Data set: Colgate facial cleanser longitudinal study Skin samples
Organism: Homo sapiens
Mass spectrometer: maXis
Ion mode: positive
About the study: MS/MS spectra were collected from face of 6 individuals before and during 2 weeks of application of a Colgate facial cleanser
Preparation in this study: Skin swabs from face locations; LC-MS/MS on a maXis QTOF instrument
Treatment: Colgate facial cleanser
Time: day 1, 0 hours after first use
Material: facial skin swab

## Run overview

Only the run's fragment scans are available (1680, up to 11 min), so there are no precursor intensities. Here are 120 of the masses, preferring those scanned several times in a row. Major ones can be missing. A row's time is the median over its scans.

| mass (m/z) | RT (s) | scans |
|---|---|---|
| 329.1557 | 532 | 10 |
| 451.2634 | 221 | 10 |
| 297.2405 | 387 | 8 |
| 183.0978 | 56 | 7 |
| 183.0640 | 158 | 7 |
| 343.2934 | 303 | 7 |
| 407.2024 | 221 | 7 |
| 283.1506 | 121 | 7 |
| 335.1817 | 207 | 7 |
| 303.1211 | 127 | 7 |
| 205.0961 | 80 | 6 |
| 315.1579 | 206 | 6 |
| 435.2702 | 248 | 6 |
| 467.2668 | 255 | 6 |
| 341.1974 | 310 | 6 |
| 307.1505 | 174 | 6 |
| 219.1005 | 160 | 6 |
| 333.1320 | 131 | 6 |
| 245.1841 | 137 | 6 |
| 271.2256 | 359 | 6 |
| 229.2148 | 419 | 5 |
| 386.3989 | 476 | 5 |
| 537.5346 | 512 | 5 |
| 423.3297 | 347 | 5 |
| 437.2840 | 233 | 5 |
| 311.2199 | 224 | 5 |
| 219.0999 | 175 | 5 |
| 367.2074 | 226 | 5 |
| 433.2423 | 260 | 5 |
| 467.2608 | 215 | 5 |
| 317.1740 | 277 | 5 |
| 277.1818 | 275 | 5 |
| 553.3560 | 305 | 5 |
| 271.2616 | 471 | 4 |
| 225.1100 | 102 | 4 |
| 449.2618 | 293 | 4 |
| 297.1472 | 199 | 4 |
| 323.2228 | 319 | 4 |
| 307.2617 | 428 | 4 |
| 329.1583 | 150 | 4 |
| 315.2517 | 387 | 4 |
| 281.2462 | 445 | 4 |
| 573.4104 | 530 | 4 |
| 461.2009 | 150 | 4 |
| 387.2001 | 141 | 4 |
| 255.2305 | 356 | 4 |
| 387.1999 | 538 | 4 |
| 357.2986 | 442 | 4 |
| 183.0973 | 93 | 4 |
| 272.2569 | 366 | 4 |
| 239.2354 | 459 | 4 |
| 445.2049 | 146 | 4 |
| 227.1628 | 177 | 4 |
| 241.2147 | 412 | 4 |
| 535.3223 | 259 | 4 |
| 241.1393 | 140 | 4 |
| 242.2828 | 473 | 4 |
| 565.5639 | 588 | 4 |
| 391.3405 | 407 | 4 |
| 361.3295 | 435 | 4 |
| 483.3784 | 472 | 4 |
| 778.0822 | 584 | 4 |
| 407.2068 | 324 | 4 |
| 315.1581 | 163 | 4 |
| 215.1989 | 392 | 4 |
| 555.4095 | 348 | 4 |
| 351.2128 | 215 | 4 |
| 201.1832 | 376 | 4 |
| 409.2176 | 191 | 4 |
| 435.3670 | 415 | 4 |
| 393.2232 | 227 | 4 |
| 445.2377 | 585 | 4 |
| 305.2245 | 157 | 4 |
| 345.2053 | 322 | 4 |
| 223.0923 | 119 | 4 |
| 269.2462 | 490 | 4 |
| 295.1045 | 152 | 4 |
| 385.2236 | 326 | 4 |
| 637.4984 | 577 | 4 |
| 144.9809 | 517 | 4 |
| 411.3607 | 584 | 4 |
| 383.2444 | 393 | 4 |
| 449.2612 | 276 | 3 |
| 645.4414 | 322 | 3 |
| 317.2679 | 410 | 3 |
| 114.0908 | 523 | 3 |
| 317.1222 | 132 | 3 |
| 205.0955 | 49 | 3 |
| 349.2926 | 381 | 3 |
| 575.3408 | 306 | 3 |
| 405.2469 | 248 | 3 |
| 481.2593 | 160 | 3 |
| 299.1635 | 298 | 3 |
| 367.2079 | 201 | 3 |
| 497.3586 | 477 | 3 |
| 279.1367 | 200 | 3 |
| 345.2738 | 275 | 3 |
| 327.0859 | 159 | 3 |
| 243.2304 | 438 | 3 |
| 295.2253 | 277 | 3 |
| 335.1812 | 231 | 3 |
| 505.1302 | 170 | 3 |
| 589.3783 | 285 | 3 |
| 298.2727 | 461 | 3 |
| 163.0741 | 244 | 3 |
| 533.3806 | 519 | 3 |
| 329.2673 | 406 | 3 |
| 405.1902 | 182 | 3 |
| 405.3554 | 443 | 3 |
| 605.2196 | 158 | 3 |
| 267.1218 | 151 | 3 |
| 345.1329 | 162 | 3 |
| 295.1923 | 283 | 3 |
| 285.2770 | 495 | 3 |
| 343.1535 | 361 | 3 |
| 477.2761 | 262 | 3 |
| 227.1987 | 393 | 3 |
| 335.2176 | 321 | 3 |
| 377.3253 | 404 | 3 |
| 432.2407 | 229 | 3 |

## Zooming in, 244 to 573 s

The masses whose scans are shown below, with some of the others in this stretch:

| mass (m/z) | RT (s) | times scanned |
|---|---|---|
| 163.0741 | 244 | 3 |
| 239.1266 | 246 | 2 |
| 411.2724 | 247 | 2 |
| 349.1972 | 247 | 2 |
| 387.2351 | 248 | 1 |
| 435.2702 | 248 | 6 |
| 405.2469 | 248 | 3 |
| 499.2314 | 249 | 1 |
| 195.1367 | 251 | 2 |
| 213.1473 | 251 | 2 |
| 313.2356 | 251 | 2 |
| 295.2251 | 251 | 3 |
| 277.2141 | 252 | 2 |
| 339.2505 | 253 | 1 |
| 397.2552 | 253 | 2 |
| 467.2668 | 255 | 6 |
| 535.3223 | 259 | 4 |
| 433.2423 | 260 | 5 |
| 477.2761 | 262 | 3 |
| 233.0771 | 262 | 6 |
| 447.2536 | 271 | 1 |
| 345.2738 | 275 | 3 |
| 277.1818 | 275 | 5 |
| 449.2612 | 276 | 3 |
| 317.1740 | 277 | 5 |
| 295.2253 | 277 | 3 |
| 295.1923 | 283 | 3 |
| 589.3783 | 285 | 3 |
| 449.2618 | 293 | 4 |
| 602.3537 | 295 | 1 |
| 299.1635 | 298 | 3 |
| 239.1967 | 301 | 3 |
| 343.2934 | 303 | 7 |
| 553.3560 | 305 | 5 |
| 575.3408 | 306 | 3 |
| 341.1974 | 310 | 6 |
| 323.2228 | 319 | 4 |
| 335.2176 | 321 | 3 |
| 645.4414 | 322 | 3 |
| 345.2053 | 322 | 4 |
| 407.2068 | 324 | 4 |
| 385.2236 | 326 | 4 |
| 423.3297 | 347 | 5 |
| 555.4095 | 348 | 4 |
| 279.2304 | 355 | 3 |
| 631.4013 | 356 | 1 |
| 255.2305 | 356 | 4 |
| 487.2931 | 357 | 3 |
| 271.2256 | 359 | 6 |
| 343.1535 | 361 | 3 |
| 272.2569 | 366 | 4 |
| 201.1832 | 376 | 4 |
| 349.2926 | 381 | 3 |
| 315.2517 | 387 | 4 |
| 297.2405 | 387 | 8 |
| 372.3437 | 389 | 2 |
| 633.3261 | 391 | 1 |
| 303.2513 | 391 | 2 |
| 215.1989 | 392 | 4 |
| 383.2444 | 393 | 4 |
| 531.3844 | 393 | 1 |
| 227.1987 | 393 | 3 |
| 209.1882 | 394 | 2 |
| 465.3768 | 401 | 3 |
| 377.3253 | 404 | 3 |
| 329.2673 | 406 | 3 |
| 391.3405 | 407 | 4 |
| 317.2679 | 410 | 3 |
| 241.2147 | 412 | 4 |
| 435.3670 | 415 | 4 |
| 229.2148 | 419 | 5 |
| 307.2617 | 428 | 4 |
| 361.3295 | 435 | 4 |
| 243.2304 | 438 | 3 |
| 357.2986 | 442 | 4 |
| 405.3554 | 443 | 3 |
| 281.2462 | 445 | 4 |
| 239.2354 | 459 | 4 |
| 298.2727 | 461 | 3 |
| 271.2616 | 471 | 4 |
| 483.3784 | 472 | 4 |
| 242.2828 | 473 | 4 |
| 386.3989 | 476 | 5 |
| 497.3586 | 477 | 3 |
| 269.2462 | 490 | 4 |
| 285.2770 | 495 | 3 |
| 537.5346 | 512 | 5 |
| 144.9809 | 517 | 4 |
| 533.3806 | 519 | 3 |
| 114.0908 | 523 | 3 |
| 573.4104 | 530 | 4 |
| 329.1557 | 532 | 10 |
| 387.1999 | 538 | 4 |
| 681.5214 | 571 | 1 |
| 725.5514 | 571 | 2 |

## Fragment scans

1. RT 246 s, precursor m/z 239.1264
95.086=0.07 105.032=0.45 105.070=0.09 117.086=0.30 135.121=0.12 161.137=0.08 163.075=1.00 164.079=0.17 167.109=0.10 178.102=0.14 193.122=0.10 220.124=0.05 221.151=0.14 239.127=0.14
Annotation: Likely formula C13H18O4 ([M+H]+, ion C13H19O4+). This scan alone may not settle the call.
Annotated peaks: 95.086 C7H11+ | 105.032 C7H5O+ | 105.070 C8H9+ | 163.075 C10H11O2+ (loss of C3H8O2) | 193.122 C12H17O2+ (loss of CH2O2) | 239.127 C13H19O4+ precursor

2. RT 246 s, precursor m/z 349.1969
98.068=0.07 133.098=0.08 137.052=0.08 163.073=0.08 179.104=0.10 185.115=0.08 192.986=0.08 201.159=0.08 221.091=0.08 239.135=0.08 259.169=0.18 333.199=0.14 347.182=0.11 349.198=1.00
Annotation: Tentative composition C18H30NaO5+. This scan alone may not settle the call.

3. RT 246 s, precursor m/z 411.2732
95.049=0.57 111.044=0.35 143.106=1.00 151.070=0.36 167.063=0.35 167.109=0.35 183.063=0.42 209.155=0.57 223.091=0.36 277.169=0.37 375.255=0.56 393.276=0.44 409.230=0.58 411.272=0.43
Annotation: Tentative composition C23H39O6+. Much of the strong signal is not assigned to this ion.

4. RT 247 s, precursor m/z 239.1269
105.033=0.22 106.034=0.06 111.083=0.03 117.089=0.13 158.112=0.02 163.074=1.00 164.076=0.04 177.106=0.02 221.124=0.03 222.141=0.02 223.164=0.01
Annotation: Likely formula C13H18O4 ([M+H]+, ion C13H19O4+). Likely class: Benzene and substituted derivatives. This scan alone may not settle the call.
Annotated peaks: 105.033 C7H5O+ | 163.074 C10H11O2+ (loss of C3H8O2)

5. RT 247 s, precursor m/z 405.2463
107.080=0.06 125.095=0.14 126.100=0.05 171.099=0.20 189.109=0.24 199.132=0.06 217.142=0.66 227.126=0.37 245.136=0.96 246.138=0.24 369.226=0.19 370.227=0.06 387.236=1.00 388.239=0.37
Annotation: Tentative composition C20H37O8+.
Annotated peaks: 125.095 C8H13O+ | 199.132 C11H19O3+ | 217.142 C11H21O4+ | 227.126 C12H19O4+ | 369.226 C20H33O6+ (loss of 2 H2O) | 387.236 C20H35O7+ (loss of H2O)

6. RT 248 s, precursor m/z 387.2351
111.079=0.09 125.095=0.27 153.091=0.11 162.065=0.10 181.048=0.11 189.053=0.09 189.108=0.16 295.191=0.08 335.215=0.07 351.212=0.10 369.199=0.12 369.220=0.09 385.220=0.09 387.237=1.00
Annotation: Tentative composition C20H35O7+. This ion alone may not settle the call.

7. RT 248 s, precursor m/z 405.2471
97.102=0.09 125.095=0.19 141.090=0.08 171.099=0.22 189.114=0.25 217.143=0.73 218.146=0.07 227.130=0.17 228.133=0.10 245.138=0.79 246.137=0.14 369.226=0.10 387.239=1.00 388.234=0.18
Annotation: Tentative composition C20H37O8+.
Annotated peaks: 97.102 C7H13+ | 125.095 C8H13O+ | 141.090 C8H13O2+ | 217.143 C11H21O4+ | 245.138 C12H21O5+ | 369.226 C20H33O6+ (loss of 2 H2O) | 387.239 C20H35O7+ (loss of H2O)

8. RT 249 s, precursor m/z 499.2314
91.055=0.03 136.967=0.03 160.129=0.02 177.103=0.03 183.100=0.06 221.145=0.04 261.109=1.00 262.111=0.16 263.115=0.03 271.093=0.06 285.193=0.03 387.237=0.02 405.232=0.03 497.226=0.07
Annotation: Appears at about the same time as scan 1, and the two masses fit one molecule, C13H18O4, as [M+H]+ there and [2M+Na]+ here. That would make the ion C26H36NaO8+.
Annotated peaks: 261.109 C13H18NaO4+ | 271.093 C14H16NaO4+

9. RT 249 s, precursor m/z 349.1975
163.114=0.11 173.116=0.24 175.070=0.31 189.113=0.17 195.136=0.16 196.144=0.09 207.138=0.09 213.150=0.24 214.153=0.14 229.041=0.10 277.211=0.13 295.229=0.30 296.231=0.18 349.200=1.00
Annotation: Tentative composition C20H29O5+. This scan alone may not settle the call.

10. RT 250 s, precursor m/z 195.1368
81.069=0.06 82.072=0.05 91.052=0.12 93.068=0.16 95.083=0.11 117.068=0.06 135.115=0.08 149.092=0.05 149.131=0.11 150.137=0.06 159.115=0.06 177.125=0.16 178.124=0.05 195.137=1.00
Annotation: The ion is C12H19O2+. This scan alone may not settle the call.

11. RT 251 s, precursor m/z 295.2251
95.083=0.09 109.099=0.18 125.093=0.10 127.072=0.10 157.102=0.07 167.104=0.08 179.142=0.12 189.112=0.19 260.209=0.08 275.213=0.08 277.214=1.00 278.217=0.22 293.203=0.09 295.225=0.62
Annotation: The ion is C18H31O3+.
Annotated peaks: 157.102 C12H13+ | 179.142 C12H19O+ | 277.214 C18H29O2+ (loss of H2O) | 295.225 C18H31O3+ precursor

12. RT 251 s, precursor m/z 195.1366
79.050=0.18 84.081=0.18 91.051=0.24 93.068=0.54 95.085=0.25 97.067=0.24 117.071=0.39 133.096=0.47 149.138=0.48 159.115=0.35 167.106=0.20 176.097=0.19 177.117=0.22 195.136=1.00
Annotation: Mass differences fit C2H4 to 167.106, 2 H2O to 159.115. By mass alone: 95.085 C7H11+.

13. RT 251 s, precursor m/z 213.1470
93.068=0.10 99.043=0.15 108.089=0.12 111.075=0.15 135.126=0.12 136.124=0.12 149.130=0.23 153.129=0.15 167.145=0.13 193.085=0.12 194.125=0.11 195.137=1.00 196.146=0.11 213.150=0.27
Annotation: Tentative composition C12H21O3+.
Annotated peaks: 99.043 C5H7O2+ | 195.137 C12H19O2+ (loss of H2O) | 213.150 C12H21O3+ precursor

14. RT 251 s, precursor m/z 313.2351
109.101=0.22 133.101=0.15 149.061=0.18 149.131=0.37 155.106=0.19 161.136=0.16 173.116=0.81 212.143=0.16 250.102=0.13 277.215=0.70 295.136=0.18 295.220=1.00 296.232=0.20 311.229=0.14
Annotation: Tentative composition C18H33O4+.
Annotated peaks: 109.101 C8H13+ | 133.101 C10H13+ | 149.131 C11H17+ | 155.106 C9H15O2+ | 173.116 C9H17O3+ | 277.215 C18H29O2+ (loss of 2 H2O)

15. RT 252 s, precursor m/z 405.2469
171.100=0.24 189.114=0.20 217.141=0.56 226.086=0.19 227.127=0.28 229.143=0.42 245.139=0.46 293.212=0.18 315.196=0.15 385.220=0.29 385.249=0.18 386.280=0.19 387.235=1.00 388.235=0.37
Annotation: The ion is C20H37O8+. This scan alone may not settle the call.

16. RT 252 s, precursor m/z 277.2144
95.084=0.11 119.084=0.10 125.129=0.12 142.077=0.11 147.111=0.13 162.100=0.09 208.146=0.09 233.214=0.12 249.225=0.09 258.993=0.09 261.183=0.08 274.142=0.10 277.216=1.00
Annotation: Tentative composition C18H29O2+. This scan alone may not settle the call.

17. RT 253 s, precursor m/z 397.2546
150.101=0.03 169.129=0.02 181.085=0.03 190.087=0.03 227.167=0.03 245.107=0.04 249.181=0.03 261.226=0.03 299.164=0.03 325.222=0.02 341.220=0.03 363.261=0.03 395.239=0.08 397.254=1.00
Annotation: Tentative composition C20H38NaO6+. This ion alone may not settle the call.

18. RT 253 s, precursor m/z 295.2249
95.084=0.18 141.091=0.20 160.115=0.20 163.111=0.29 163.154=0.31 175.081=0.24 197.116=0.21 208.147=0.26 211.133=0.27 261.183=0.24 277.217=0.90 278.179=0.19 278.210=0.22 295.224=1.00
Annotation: Tentative composition C18H31O3+.

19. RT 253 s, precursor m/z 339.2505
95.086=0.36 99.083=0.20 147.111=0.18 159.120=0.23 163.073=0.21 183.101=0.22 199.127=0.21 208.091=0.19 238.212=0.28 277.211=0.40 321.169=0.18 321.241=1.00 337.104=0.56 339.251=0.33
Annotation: The ion is C20H35O4+. This scan alone may not settle the call. Much of the strong signal is not assigned to this ion.

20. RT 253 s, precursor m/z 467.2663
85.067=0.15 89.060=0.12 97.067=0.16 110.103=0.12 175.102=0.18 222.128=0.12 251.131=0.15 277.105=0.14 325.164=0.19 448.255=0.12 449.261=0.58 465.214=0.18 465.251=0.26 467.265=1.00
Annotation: By mass alone: 89.060 C4H9O2+. Often a marker: 89.060 (polyethylene glycol unit); isomers are possible.

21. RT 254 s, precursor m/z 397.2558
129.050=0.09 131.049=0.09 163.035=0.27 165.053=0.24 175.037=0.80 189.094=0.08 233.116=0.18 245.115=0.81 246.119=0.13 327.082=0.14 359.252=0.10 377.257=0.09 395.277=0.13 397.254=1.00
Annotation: Tentative composition C20H38NaO6+. This ion alone may not settle the call.

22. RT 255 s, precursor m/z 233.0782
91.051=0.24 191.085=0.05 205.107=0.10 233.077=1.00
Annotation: Tentative composition C11H14NaO4+.
Ranked candidates for C11H14O4 [M+Na]+: dimethyl tricyclo[2.2.1.02,6]heptane-3,5-dicarboxylate, COC(=O)C1C2CC3C1C3C2C(=O)OC: 0.10 | other: 0.90

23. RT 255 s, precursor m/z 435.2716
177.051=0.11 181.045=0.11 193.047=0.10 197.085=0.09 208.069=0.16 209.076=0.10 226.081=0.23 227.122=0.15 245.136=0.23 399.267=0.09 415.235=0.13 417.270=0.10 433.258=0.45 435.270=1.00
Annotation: Tentative composition C25H39O6+. This scan alone may not settle the call.

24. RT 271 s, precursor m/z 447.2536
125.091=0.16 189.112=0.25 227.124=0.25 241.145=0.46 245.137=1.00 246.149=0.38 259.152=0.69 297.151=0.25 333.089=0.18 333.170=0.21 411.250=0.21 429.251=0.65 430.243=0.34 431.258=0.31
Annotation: Unassigned.

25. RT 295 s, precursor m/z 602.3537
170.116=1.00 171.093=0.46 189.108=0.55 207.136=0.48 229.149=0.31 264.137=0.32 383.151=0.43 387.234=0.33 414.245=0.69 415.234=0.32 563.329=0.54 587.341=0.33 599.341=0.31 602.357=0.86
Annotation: Tentative composition C30H52NO11+. This ion alone may not settle the call.

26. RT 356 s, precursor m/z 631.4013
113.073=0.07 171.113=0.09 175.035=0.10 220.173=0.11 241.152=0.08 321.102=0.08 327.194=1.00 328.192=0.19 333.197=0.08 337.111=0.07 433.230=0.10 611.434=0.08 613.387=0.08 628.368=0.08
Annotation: Unknown.

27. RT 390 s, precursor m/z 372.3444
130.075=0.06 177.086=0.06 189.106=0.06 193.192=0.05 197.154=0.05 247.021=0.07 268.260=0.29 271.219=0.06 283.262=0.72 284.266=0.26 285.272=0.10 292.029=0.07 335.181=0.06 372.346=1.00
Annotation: Tentative composition C22H46NO3+. This scan alone may not settle the call.
Annotated peaks: 197.154 C12H21O2+ | 283.262 C18H35O2+ (loss of C4H11NO) | 372.346 C22H46NO3+ precursor

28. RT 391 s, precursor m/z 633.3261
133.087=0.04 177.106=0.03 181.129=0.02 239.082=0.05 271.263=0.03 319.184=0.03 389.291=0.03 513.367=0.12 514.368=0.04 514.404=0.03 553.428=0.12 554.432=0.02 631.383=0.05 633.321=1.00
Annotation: Unknown.

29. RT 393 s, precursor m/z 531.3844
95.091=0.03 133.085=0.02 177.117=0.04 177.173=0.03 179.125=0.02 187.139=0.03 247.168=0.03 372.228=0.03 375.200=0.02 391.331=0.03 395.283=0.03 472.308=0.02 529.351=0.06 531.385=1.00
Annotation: Mass differences fit C3H9N to 472.308.

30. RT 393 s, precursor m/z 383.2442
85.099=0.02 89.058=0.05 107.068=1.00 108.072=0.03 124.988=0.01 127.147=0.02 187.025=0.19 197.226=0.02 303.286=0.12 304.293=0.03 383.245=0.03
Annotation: Tentative composition C18H39O6S+. This scan alone may not settle the call. Much of the strong signal is not assigned to this ion.

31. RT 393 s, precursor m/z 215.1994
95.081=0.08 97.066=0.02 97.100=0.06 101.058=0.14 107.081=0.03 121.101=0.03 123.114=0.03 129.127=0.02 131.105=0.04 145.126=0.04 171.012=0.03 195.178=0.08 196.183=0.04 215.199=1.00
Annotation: The ion is C13H27O2+. This scan alone may not settle the call.

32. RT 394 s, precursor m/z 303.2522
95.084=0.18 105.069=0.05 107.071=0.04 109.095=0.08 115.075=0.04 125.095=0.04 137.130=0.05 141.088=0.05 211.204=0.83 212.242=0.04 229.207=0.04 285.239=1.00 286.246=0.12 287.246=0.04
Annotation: The ion is C17H35O4+. This scan alone may not settle the call.

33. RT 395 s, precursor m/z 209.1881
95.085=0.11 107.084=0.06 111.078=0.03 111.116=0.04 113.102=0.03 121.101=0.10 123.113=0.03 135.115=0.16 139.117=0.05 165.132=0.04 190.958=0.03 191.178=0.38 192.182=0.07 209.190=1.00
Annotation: The ion is C14H25O+. This scan alone may not settle the call.
Annotated peaks: 95.085 C7H11+ | 107.084 C8H11+ | 111.116 C8H15+ (loss of C6H10O) | 121.101 C9H13+ (loss of C5H12O) | 135.115 C10H15+ (loss of C4H10O) | 191.178 C14H23+ (loss of H2O) | 209.190 C14H25O+ precursor

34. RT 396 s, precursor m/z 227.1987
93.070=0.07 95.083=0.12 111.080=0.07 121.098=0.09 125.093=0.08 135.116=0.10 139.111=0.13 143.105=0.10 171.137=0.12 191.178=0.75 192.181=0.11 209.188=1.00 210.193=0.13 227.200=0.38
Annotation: [M+H]+ of C14H26O2; a weak lead is delta-Tetradecalactone, CCCCCCCCCC1CCCC(=O)O1 or something close to it.
Annotated peaks: 93.070 C7H9+ | 111.080 C7H11O+ | 139.111 C9H15O+ (loss of C5H12O) | 143.105 C8H15O2+ (loss of C6H12) | 171.137 C10H19O2+ (loss of C4H8) | 191.178 C14H23+ (loss of 2 H2O) | 209.188 C14H25O+ (loss of H2O) | 227.200 C14H27O2+ precursor
Ranked candidates for C14H26O2 [M+H]+: delta-Tetradecalactone, CCCCCCCCCC1CCCC(=O)O1: 0.36 | gamma-Tetradecalactone, CCCCCCCCCCC1CCC(=O)O1: 0.07 | 8-heptyloxocan-2-one, CCCCCCCC1CCCCCC(=O)O1: 0.04 | other: 0.53

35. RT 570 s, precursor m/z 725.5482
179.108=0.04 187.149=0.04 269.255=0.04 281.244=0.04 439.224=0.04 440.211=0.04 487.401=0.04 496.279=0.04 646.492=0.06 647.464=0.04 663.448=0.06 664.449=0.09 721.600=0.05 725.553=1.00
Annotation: No annotation.

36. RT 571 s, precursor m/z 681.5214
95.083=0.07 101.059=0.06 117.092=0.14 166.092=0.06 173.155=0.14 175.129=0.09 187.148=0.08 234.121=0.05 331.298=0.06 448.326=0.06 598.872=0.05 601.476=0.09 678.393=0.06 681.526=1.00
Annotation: By mass alone: 173.155 C10H21O2+, 117.092 C6H13O2+.

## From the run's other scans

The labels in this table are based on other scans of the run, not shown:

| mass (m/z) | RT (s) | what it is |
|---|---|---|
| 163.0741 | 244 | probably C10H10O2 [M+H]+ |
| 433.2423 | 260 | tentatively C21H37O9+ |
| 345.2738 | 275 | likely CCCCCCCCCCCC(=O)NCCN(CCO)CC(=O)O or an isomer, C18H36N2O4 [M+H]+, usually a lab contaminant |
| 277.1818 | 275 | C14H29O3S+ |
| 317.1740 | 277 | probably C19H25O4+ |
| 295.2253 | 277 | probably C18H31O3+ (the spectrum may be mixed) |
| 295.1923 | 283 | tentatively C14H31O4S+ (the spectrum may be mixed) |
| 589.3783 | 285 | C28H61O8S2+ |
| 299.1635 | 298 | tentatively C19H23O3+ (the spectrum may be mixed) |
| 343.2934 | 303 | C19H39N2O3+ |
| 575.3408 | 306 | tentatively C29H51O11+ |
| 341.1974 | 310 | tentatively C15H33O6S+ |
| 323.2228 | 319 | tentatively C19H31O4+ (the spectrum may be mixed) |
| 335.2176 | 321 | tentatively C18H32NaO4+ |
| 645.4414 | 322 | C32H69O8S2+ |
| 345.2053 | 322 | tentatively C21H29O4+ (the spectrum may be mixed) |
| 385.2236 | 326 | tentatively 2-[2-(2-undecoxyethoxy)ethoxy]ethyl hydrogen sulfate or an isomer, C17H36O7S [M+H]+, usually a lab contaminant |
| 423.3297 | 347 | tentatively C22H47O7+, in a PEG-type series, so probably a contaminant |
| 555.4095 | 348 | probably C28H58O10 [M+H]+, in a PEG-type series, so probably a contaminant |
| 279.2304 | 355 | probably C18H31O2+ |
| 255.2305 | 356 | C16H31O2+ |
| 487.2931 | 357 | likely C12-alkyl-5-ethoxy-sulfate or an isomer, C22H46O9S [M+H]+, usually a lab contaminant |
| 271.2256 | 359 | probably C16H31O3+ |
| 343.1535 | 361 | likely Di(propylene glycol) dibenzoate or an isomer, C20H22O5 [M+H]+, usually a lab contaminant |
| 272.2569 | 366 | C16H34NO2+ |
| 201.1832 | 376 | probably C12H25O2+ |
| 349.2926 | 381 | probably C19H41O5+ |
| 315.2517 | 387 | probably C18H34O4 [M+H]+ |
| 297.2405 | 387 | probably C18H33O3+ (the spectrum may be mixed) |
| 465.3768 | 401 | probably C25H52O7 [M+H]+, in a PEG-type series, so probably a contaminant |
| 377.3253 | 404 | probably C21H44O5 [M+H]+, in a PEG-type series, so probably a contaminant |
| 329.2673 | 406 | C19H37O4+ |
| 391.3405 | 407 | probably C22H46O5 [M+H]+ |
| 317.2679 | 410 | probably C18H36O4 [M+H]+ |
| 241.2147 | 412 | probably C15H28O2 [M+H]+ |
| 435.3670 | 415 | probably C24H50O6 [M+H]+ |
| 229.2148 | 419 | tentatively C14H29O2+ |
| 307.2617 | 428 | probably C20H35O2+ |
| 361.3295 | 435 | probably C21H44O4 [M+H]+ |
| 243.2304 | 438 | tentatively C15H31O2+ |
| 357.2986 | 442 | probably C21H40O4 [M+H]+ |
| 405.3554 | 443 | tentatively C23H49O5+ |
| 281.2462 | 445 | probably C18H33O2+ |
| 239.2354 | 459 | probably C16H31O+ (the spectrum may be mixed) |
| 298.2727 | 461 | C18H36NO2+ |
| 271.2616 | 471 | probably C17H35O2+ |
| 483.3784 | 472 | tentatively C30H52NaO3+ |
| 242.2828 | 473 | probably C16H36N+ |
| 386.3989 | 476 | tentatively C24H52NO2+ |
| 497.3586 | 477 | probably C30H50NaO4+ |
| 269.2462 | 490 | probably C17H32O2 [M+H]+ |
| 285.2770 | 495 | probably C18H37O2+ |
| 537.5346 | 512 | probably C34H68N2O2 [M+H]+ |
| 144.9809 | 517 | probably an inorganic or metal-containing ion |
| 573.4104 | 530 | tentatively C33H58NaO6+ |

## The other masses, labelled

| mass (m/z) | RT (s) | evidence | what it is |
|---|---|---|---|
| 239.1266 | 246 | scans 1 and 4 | probably C13H18O4 [M+H]+ |
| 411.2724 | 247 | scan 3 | tentatively C23H39O6+ (the spectrum may be mixed) |
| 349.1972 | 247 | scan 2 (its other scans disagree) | tentatively C18H30NaO5+ |
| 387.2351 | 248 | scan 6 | tentatively C20H35O7+ |
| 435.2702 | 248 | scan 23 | tentatively C25H39O6+ |
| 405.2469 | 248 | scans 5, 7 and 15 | tentatively C20H37O8+ |
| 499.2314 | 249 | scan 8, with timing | probably [2M+Na]+ of the molecule that gives 239.1266 (C13H18O4) |
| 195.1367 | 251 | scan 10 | probably C12H19O2+ |
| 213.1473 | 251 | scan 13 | tentatively C12H21O3+ |
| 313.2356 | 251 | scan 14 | tentatively C18H33O4+ |
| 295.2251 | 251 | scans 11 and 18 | C18H31O3+ |
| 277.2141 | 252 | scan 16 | tentatively C18H29O2+ |
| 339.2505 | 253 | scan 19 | probably C20H35O4+ (the spectrum may be mixed) |
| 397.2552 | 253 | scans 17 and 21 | tentatively C20H38NaO6+ |
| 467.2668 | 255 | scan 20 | unknown |
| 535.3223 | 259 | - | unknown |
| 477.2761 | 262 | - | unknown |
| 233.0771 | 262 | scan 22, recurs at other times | tentatively C11H14NaO4+ (perhaps background, or a peak's tail) |
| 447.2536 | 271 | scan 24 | unknown |
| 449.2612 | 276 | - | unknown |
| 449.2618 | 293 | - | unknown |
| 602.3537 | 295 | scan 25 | tentatively C30H52NO11+ |
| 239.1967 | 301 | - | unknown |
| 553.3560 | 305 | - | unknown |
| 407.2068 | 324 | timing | probably [M+Na]+ of the molecule that gives 385.2236 (C17H36O7S), usually a lab contaminant |
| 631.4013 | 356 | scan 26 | unknown |
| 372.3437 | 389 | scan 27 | tentatively C22H46NO3+ |
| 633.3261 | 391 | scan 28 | unknown |
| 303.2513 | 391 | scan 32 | probably C17H35O4+ |
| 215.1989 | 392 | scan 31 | probably C13H27O2+ |
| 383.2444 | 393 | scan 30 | tentatively C18H39O6S+ (the spectrum may be mixed) |
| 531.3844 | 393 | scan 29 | unknown |
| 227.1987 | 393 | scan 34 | tentatively delta-Tetradecalactone or an isomer, C14H26O2 [M+H]+ |
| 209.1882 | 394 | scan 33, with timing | probably [M+H-H2O]+ of the molecule that gives 227.1987 (tentatively delta-Tetradecalactone or an isomer) |
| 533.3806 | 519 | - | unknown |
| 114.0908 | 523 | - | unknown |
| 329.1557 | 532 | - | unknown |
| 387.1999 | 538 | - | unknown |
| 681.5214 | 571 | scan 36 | unknown |
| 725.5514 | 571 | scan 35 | unknown |

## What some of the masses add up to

- At 246 s, 2 masses probably come from one molecule, C13H18O4: 239.1266 [M+H]+ and 499.2314 [2M+Na]+.
- At 326 s, 2 masses probably come from one molecule, tentatively 2-[2-(2-undecoxyethoxy)ethoxy]ethyl hydrogen sulfate or an isomer (C17H36O7S), usually a lab contaminant: 385.2236 [M+H]+ and 407.2068 [M+Na]+.
- At 393 s, 2 masses probably come from one molecule, tentatively delta-Tetradecalactone or an isomer (C14H26O2): 227.1987 [M+H]+ and 209.1882 [M+H-H2O]+.